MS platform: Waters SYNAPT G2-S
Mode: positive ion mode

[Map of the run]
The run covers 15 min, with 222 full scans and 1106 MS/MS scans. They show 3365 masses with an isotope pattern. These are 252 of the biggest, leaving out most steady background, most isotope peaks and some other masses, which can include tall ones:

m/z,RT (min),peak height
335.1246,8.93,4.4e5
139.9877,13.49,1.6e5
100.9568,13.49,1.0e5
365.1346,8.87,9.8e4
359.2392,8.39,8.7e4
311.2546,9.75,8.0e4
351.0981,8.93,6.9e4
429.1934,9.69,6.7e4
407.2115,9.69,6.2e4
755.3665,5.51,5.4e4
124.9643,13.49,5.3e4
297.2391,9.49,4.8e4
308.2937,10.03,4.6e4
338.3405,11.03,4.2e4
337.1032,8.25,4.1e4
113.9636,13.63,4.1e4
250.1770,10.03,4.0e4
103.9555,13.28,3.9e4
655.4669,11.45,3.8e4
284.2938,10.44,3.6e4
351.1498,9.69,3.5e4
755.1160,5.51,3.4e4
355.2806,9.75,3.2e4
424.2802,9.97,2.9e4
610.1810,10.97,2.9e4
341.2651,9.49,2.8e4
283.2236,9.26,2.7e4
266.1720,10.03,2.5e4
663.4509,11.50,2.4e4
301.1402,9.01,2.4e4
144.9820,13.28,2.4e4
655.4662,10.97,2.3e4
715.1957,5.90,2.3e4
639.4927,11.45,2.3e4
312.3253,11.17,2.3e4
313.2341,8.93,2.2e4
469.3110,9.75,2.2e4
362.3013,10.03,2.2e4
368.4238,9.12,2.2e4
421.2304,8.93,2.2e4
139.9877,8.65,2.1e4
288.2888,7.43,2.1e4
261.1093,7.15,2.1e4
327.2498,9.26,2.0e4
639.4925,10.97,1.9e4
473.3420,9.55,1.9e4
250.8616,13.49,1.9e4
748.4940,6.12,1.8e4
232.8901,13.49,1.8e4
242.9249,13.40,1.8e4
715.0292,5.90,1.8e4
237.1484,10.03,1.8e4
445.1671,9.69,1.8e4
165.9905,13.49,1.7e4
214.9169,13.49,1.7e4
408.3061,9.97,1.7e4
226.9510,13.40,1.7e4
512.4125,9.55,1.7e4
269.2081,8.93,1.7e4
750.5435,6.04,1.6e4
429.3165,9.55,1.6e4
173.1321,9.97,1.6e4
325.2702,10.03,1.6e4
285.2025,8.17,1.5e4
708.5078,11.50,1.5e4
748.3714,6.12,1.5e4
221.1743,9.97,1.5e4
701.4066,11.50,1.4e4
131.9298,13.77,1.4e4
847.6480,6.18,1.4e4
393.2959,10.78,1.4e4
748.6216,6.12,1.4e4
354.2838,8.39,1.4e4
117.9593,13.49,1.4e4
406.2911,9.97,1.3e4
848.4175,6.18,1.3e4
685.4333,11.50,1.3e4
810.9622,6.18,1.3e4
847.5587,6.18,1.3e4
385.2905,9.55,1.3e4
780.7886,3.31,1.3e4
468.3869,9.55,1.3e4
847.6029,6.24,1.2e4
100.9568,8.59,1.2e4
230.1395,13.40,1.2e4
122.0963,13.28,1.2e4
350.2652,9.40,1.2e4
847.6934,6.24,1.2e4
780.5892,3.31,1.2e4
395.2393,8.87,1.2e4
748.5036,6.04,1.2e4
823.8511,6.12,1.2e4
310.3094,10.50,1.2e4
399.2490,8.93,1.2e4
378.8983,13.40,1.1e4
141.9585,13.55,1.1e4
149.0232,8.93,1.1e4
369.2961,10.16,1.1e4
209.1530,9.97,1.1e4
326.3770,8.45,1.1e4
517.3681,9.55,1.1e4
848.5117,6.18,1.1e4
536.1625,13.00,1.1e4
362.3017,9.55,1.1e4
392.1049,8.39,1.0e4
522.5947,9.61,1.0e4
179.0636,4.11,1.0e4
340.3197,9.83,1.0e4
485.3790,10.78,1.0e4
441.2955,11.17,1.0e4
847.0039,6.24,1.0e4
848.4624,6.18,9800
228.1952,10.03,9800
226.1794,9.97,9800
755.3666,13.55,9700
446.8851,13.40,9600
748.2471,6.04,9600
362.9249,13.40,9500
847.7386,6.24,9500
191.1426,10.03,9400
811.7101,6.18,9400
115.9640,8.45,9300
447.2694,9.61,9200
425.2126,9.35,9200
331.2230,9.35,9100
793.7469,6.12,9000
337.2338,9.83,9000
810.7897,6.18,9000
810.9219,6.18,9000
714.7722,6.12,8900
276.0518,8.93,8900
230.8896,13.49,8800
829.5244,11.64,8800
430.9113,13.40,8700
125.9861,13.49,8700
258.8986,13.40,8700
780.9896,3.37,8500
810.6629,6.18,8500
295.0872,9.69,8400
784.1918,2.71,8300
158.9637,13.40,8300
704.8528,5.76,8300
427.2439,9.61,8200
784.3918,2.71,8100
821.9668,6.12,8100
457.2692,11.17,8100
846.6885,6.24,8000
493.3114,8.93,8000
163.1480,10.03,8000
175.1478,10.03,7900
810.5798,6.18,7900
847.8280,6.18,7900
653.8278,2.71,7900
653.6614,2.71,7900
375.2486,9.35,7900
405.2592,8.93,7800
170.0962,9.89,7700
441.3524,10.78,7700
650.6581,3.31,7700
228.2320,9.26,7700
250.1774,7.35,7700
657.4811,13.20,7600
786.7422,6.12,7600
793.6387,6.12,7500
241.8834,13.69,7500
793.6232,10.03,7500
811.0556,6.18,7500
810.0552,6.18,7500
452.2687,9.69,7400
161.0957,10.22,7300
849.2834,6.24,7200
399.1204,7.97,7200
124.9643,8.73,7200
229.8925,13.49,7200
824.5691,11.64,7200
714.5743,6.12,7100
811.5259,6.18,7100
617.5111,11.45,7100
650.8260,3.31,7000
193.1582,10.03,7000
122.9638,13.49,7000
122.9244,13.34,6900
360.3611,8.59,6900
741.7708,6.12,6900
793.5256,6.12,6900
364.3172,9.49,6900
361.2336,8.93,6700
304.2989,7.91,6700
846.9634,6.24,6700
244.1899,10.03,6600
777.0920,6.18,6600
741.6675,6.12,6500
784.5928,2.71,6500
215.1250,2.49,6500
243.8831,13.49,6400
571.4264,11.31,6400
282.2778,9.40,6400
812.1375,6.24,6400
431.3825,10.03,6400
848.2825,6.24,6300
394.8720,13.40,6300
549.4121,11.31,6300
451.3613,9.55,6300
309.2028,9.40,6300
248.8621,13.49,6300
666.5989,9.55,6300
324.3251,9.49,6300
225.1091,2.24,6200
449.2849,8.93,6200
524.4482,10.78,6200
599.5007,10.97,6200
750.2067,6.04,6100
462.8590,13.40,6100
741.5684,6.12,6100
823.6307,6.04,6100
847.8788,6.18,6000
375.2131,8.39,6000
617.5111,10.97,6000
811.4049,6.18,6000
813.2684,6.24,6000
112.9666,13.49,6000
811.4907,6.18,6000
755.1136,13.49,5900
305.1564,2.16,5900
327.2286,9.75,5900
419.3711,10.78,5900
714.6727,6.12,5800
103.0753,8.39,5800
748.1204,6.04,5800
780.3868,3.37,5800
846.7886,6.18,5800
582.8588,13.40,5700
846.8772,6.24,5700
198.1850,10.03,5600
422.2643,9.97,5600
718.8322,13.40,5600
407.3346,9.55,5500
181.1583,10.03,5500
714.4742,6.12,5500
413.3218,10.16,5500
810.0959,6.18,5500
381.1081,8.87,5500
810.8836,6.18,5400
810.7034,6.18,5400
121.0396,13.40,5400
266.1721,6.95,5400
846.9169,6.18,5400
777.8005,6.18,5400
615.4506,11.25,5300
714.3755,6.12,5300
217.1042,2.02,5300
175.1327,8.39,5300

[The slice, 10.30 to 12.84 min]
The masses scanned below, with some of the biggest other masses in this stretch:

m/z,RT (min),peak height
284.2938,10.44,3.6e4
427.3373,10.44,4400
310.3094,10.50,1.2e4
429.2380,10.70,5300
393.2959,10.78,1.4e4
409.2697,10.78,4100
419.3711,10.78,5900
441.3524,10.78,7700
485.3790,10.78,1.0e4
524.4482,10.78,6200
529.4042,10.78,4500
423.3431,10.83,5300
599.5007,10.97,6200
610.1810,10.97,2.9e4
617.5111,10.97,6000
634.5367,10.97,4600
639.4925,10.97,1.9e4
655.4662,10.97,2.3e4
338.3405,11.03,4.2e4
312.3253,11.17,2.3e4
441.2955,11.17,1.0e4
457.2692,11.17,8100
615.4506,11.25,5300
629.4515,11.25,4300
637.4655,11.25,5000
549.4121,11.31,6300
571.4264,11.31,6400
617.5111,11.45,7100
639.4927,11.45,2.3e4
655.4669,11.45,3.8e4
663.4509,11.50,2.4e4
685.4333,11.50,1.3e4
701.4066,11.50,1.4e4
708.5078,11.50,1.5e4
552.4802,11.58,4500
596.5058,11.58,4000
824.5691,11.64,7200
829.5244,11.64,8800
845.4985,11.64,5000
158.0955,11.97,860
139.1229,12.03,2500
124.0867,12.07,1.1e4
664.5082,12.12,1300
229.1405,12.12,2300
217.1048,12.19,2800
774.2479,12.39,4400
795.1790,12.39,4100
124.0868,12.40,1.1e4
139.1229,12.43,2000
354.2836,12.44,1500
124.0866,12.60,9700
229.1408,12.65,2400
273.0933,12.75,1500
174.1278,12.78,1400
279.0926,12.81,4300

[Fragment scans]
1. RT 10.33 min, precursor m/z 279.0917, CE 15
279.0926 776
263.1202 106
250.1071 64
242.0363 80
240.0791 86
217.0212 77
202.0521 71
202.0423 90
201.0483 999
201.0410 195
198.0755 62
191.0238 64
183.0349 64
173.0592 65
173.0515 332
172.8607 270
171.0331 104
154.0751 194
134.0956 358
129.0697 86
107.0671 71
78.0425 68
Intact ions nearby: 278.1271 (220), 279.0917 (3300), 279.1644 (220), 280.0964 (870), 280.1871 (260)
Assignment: Unassigned.

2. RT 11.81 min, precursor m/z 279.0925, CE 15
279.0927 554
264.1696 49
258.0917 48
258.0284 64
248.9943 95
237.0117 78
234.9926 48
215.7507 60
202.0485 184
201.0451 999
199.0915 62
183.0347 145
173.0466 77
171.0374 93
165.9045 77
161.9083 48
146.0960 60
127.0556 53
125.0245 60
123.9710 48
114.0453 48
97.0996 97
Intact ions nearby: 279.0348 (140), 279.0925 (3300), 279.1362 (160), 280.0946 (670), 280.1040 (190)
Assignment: Composition C18H16OP+; not identified further. A better scan would help confirm this.

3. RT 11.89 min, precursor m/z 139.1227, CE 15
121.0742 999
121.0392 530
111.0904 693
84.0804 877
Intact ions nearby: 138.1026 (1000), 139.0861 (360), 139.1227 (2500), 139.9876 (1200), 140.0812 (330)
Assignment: C8H15N2+; most likely C8H14N2 as [M+H]+. No structure assigned.

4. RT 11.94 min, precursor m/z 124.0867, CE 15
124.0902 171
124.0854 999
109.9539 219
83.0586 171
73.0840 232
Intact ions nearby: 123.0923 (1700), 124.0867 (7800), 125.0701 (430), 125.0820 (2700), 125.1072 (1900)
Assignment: Best ion formula, uncertain: C6H10N3+. A better scan would help confirm this.

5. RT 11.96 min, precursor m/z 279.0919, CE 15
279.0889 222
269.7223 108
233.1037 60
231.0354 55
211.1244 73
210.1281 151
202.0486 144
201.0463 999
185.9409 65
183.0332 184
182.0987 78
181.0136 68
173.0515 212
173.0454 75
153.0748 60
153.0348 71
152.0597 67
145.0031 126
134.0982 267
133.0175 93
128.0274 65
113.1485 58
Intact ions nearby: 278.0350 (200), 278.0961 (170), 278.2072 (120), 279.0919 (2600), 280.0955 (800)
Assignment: [M+H]+ of C18H15OP; best candidate, uncertain: Triphenylphosphine oxide, O=P(c1ccccc1)(c1ccccc1)c1ccccc1. Class: Benzene and substituted derivatives.
Peak assignments: 201.0463 = C12H10OP+ (loss of C6H6)
Ranked candidates for C18H15OP [M+H]+: Triphenylphosphine oxide, O=P(c1ccccc1)(c1ccccc1)c1ccccc1: 61%; 2-diphenylphosphanylphenol, Oc1ccccc1P(c1ccccc1)c1ccccc1: 4%; something else: 35%

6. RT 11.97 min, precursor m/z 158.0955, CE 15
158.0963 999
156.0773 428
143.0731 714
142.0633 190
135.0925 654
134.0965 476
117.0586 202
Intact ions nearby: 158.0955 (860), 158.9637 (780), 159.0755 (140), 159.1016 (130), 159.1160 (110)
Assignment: C11H12N+; most likely C11H11N as [M+H]+. No structure assigned. The spectrum may be mixed.

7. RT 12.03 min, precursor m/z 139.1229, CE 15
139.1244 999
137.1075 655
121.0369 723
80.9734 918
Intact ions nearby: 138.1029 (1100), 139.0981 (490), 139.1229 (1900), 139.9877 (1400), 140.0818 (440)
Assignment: Best ion formula, uncertain: C8H15N2+. A better scan would help confirm this.

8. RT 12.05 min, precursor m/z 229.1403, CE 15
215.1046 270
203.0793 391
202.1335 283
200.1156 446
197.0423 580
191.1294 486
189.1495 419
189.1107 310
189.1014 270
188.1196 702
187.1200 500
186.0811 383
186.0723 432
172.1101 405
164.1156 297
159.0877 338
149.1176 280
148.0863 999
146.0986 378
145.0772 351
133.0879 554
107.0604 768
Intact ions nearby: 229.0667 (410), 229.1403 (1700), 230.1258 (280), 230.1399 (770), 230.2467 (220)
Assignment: No confident match or formula. The spectrum may be mixed.

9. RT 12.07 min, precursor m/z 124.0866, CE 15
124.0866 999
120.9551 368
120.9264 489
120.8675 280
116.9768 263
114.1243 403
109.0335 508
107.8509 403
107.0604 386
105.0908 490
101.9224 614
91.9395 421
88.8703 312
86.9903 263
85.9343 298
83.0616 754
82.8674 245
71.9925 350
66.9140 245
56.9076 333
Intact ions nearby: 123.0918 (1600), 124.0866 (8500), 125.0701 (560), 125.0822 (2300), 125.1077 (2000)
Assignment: Best ion formula, uncertain: C6H10N3+. Some main peaks are unassigned, so the spectrum may be mixed.

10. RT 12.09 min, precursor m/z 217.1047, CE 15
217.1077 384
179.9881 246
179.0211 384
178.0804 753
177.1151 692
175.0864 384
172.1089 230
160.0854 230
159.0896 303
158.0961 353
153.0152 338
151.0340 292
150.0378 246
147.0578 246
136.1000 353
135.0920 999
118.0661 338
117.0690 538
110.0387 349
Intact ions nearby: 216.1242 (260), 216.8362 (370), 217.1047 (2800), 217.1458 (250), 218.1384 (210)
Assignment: No annotation.

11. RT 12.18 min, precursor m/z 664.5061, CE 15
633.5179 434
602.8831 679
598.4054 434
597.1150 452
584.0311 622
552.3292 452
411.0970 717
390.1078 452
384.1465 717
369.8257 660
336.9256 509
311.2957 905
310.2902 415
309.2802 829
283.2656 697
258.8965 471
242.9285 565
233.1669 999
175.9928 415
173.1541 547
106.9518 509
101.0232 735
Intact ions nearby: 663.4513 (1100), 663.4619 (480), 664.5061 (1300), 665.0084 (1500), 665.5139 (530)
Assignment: Reads as multiply charged ion. Another ion of the same compound would help confirm this. The spectrum may be mixed.

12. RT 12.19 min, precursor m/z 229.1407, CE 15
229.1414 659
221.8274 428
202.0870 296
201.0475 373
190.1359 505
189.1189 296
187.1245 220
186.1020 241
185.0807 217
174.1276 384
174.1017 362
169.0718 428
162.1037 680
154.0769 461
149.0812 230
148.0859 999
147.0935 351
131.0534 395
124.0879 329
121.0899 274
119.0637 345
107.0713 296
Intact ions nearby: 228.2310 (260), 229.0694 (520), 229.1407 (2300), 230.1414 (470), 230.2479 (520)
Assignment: No confident match or formula.

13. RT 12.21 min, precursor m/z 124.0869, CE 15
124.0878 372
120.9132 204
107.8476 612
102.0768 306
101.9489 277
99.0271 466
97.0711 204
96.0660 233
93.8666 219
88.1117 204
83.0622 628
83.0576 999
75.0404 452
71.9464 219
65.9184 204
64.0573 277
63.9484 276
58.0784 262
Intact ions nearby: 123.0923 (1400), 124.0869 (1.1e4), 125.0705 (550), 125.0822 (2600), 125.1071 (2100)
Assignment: Best ion formula, uncertain: C6H10N3+. A better scan would help confirm this. Some main peaks are unassigned, so the spectrum may be mixed.

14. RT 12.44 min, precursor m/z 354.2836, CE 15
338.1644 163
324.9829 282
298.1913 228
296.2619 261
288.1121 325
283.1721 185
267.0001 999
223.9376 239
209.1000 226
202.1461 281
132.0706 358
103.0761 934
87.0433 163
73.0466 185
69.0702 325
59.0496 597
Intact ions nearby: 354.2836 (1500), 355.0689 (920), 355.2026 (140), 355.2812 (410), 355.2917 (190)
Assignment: Best ion formula, uncertain: C17H40NO6+. This spectrum alone may not be enough to confirm it. Some main peaks are unassigned, so the spectrum may be mixed.

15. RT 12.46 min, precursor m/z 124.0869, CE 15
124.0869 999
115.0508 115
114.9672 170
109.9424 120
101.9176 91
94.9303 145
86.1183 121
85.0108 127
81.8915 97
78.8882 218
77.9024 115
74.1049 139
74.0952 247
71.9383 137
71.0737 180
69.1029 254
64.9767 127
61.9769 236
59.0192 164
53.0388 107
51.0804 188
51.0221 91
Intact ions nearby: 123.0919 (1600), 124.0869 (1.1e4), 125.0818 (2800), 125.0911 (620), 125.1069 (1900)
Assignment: Composition C6H10N3+; not identified further. A better scan would help confirm this. Some main peaks are unassigned, so the spectrum may be mixed.

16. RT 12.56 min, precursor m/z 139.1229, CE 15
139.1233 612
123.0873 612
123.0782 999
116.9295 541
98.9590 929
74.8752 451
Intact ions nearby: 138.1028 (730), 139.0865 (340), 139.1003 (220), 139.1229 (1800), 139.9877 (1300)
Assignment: Composition C8H15N2+; not identified further. A better scan would help confirm this. Some main peaks are unassigned, so the spectrum may be mixed. The spectrum may be mixed.

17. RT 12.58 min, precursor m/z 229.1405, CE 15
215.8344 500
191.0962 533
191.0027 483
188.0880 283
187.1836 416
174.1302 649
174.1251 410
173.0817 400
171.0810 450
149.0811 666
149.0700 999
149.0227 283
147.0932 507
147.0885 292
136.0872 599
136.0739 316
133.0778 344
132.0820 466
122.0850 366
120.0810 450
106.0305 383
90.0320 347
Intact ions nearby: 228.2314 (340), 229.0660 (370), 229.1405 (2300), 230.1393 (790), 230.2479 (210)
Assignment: Unassigned.

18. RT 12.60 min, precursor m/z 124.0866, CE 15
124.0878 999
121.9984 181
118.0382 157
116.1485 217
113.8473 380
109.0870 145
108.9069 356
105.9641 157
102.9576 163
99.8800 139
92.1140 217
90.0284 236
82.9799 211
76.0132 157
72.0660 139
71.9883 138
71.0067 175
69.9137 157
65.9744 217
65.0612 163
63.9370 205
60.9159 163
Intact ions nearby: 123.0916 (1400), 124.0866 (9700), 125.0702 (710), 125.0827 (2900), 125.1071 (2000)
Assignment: Composition C6H10N3+; not identified further. A better scan would help confirm this. Some main peaks are unassigned, so the spectrum may be mixed.

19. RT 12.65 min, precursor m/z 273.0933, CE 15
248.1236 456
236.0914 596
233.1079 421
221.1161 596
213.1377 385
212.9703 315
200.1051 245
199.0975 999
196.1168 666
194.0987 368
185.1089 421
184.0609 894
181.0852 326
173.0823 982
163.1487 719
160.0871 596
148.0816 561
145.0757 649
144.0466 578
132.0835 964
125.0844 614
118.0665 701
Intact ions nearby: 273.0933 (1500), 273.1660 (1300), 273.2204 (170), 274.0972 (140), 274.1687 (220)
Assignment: Unassigned. The spectrum may be mixed.

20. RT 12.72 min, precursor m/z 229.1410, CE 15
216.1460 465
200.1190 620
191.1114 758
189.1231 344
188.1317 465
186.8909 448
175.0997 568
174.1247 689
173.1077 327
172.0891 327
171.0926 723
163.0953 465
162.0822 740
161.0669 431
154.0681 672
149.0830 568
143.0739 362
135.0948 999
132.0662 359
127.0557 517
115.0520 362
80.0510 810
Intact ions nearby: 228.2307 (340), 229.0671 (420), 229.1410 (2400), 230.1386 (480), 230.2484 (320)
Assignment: Unknown. The spectrum may be mixed.

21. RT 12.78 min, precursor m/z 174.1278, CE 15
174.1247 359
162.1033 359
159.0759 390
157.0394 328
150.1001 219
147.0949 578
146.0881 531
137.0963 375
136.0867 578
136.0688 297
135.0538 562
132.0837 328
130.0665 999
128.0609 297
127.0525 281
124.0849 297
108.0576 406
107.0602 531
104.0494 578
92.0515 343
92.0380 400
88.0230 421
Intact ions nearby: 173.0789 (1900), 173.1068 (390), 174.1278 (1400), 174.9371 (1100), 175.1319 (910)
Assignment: No confident match or formula. The spectrum may be mixed.

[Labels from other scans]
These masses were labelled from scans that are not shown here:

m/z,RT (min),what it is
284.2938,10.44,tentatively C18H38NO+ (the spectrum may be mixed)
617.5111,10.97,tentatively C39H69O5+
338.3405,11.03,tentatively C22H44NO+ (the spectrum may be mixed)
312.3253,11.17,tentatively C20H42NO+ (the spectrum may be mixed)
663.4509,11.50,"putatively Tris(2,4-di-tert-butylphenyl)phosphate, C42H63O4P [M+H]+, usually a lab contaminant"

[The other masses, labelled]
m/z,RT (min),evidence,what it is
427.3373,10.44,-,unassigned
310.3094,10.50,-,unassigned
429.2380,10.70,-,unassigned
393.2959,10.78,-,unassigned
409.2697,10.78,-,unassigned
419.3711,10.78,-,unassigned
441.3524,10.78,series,"probably a PEG-type polymer or detergent, one of a series with steps of C2H4O"
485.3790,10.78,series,"probably a PEG-type polymer or detergent, one of a series with steps of C2H4O"
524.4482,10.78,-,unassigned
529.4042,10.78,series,"probably a PEG-type polymer or detergent, one of a series with steps of C2H4O"
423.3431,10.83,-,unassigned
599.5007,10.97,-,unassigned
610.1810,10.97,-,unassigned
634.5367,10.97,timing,probably [M+NH4]+ of the molecule that gives 617.5111 (tentatively C39H68O5)
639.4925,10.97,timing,probably [M+Na]+ of the molecule that gives 617.5111 (tentatively C39H68O5)
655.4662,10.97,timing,probably [M+K]+ of the molecule that gives 617.5111 (tentatively C39H68O5)
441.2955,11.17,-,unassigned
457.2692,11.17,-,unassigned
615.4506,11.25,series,"probably a PEG-type polymer or detergent, one of a series with steps of C2H4O"
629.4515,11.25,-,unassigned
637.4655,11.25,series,"probably a PEG-type polymer or detergent, one of a series with steps of C2H4O"
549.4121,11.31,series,"probably a PEG-type polymer or detergent, one of a series with steps of C2H4O"
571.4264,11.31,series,"probably a PEG-type polymer or detergent, one of a series with steps of C2H4O"
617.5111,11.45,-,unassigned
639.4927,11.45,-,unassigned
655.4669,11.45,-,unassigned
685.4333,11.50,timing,"probably [M+Na]+ of the molecule that gives 663.4509 (putatively Tris(2,4-di-tert-butylphenyl)phosphate), usually a lab contaminant"
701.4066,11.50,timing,"probably [M+K]+ of the molecule that gives 663.4509 (putatively Tris(2,4-di-tert-butylphenyl)phosphate), usually a lab contaminant"
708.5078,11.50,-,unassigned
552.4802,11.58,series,"probably a PEG-type polymer or detergent, one of a series with steps of C2H4O"
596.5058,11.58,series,"probably a PEG-type polymer or detergent, one of a series with steps of C2H4O"
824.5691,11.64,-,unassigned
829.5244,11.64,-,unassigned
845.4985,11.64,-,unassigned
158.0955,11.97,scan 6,probably C11H11N [M+H]+ (the spectrum may be mixed)
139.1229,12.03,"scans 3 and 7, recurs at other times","probably C8H14N2 [M+H]+ (perhaps background, or a peak's tail)"
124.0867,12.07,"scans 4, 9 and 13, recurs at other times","tentatively C6H10N3+ (perhaps background, or a peak's tail)"
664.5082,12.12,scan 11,probably a multiply charged ion
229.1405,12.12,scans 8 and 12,unassigned
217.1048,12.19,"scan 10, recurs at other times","unassigned (perhaps background, or a peak's tail)"
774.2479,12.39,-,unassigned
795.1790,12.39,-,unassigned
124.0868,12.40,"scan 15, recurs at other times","probably C6H10N3+ (the spectrum may be mixed) (perhaps background, or a peak's tail)"
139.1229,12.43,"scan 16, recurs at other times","probably C8H15N2+ (the spectrum may be mixed) (perhaps background, or a peak's tail)"
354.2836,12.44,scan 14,tentatively C17H40NO6+ (the spectrum may be mixed)
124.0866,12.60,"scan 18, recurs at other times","probably C6H10N3+ (the spectrum may be mixed) (perhaps background, or a peak's tail)"
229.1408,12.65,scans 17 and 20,unassigned
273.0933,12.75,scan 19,unassigned
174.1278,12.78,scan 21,unassigned
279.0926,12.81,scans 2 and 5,"tentatively Triphenylphosphine oxide, C18H15OP [M+H]+, usually a lab contaminant"

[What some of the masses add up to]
- At 10.97 min, 4 masses probably come from one molecule, C39H68O5: 617.5111 [M+H]+, 639.4925 [M+Na]+, 634.5367 [M+NH4]+ and 655.4662 [M+K]+.
- At 11.50 min, 3 masses probably come from one molecule, putatively Tris(2,4-di-tert-butylphenyl)phosphate (C42H63O4P), usually a lab contaminant: 663.4509 [M+H]+, 685.4333 [M+Na]+ and 701.4066 [M+K]+.